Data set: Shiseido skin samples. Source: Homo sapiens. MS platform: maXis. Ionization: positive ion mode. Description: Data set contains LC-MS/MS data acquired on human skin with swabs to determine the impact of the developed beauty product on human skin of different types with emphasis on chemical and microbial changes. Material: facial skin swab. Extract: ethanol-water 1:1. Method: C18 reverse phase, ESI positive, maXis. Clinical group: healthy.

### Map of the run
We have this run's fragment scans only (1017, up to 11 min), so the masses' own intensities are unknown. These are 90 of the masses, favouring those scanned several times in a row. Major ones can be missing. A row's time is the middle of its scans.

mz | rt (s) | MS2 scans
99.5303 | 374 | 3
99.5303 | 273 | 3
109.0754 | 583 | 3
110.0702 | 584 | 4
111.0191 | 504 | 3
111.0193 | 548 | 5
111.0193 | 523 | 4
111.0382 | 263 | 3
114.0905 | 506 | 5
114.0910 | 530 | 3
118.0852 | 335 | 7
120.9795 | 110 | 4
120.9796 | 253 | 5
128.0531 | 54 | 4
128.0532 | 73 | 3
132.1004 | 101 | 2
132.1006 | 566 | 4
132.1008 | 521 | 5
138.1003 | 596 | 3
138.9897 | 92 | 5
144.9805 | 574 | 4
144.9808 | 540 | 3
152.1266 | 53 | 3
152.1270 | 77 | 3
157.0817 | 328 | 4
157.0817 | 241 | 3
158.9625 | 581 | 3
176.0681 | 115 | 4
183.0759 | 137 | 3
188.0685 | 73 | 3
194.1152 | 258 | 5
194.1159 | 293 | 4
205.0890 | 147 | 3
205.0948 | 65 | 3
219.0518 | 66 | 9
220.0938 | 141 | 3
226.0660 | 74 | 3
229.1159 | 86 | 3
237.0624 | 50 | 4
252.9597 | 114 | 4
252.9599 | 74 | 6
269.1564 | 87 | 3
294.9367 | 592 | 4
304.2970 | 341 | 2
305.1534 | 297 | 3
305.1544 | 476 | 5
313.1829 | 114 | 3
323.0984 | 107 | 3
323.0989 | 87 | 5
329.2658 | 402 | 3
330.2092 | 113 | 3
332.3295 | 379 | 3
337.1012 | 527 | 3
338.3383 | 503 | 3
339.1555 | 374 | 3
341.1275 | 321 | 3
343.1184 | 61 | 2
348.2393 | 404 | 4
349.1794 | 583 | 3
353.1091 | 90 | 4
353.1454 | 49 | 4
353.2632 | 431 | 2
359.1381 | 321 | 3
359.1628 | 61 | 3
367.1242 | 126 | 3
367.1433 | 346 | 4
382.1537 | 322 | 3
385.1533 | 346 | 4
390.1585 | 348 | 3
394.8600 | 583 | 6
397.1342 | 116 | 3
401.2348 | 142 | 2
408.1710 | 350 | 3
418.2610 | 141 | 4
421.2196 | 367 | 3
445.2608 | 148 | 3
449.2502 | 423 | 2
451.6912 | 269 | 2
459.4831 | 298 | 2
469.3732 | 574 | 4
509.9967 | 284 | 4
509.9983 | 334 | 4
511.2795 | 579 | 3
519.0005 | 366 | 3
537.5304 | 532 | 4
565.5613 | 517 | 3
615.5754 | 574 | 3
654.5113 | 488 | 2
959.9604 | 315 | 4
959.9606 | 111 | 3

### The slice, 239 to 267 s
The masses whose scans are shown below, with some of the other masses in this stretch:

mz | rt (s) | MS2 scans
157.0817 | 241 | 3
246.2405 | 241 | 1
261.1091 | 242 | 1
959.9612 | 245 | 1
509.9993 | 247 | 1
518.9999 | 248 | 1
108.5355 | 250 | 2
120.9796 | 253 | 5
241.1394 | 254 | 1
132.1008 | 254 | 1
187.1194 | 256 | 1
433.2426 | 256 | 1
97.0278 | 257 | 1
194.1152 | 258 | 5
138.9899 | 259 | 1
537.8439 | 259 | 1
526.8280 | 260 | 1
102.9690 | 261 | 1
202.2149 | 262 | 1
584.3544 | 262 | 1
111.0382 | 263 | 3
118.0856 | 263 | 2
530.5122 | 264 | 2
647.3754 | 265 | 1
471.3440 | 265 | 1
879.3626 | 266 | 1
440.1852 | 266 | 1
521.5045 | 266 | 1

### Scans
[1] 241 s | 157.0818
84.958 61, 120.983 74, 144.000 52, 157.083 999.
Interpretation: Best ion formula, uncertain: C6H14NaO3+. This scan alone may not settle the call.

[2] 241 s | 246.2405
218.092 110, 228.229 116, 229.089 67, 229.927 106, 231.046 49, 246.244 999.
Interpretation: Best ion formula, uncertain: C14H32NO2+. This scan alone may not settle the call.

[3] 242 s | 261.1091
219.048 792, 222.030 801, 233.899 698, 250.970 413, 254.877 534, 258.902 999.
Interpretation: Best ion formula, uncertain: C13H18NaO4+. This scan alone may not settle the call.

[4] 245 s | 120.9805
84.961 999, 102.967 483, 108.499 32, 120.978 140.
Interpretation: Likely inorganic or metal-containing ion. This scan alone may not settle the call. Confidence 0.77.

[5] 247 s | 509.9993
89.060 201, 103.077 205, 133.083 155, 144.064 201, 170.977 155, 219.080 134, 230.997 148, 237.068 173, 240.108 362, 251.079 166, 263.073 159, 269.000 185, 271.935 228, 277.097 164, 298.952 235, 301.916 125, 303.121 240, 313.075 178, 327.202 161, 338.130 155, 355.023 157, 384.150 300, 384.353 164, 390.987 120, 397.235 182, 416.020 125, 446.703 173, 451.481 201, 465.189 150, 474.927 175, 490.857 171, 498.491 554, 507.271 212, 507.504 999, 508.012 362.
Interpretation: Fragments with one fitting formula: 103.077 C5H11O2+, 89.060 C4H9O2+. Commonly read as 89.060 (polyethylene glycol unit), though other structures fit. No confident formula. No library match.

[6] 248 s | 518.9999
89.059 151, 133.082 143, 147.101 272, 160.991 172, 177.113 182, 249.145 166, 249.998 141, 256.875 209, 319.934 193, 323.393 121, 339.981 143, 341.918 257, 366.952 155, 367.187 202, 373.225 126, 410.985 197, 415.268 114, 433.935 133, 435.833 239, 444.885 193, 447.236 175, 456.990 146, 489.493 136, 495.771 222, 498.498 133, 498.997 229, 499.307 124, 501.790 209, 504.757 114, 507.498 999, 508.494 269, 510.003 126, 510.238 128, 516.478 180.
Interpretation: Precursor loses HF to 498.997. Fragments with one fitting formula: 89.059 C4H9O2+. Commonly read as 89.059 (polyethylene glycol unit), though other structures fit. No confident formula. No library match.

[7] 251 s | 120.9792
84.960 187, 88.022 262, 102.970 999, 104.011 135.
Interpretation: Likely inorganic or metal-containing ion. This scan alone may not settle the call. Confidence 0.77.

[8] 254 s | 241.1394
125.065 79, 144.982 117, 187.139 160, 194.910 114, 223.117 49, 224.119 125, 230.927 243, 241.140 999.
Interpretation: The ion is C11H22NaO4+. This ion alone may not settle the call.

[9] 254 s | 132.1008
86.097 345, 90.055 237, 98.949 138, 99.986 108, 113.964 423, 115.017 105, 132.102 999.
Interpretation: The ion is C6H14NO2+. This scan alone may not settle the call.

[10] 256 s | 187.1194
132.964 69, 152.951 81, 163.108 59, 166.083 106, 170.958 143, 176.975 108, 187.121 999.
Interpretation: The ion is C10H16N2Na+. This ion alone may not settle the call.

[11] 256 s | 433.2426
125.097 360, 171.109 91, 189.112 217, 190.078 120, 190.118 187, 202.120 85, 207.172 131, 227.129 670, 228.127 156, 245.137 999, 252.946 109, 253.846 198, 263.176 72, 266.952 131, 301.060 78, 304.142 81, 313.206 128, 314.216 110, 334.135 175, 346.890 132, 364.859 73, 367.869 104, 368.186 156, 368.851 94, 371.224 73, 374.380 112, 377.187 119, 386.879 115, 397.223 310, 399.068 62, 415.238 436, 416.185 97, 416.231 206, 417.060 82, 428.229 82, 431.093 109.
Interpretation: Best ion formula, uncertain: C21H37O9+.
Peak assignments: 397.223 C21H33O7+ (loss of 2 H2O); 245.137 C12H21O5+ (loss of C9H16O4); 227.129 C12H19O4+; 189.112 C9H17O4+; 125.097 C8H13O+

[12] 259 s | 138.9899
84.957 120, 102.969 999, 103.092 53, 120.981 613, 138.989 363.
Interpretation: Probably not a sample metabolite as such: calcium adduct ion, CaCH7O5+. This scan alone may not settle the call. Confidence 0.82.

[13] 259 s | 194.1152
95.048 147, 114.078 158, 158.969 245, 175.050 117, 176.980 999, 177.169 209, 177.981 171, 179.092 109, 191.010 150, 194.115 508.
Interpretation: Likely inorganic or metal-containing ion. This scan alone may not settle the call. Confidence 0.57.

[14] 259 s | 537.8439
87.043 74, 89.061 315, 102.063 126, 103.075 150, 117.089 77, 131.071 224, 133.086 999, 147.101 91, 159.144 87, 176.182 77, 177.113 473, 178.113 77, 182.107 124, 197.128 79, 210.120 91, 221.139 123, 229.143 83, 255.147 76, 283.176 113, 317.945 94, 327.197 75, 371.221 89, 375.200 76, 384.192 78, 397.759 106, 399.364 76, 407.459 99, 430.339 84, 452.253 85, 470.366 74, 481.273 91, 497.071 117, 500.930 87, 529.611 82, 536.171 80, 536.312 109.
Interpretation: Fragments with one fitting formula: 89.061 C4H9O2+, 87.043 C4H7O2+. Commonly read as 89.061 (polyethylene glycol unit), though other structures fit. No confident formula. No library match.

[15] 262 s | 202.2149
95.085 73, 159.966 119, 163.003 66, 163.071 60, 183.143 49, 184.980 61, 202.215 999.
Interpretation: Best ion formula, uncertain: C12H28NO+. This scan alone may not settle the call.

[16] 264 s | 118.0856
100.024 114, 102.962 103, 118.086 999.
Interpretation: Best ion formula, uncertain: C5H12NO2+. This scan alone may not settle the call.

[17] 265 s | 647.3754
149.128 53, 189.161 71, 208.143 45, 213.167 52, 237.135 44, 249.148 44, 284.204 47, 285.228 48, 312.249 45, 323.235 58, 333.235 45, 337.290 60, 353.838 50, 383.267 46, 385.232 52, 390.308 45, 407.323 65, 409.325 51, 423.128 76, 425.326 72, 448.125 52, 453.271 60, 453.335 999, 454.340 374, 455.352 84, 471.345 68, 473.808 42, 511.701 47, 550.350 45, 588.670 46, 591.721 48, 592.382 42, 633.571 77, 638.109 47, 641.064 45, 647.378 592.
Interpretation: Best ion formula, uncertain: C36H55O10+. Confidence 0.55.
Peak assignments: 647.378 C36H55O10+ (precursor); 471.345 C30H47O4+ (loss of C6H8O6); 455.352 C30H47O3+ (loss of C6H8O7); 453.335 C30H45O3+ (loss of C6H10O7); 453.271 C21H41O10+ (loss of C15H14); 425.326 C25H45O5+; 423.128 C20H23O10+; 383.267 C18H39O8+; 337.290 C25H37+; 323.235 C23H31O+; 249.148 C15H21O3+; 237.135 C10H21O6+

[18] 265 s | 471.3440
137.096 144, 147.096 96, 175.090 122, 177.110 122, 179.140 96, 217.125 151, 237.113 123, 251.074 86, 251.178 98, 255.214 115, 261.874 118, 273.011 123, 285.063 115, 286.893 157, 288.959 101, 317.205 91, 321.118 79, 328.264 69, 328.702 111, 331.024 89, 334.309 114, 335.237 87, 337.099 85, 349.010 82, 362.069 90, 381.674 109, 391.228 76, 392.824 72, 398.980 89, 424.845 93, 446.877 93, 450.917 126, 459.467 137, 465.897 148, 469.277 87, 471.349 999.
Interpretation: Best ion formula, uncertain: C30H47O4+. This scan alone may not settle the call.

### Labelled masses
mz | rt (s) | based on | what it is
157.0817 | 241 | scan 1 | tentatively C6H14NaO3+
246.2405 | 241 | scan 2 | tentatively C14H32NO2+
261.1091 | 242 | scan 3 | tentatively C13H18NaO4+
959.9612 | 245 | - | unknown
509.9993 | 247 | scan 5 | unknown
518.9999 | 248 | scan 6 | unknown
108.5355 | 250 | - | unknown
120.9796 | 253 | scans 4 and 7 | probably an inorganic or metal-containing ion
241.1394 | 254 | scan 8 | probably C11H22NaO4+
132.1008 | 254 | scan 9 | probably C6H14NO2+
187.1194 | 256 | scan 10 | probably C10H16N2Na+
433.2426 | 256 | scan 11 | tentatively C21H37O9+
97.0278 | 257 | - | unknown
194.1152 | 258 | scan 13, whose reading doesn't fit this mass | unknown
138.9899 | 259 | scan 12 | probably a calcium adduct ion
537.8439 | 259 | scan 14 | unknown
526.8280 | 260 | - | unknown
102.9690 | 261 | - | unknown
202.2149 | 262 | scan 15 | tentatively C12H28NO+
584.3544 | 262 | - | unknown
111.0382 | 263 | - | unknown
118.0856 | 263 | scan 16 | tentatively C5H12NO2+
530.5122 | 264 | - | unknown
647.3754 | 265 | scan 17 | tentatively C36H55O10+
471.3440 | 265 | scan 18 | tentatively C30H47O4+
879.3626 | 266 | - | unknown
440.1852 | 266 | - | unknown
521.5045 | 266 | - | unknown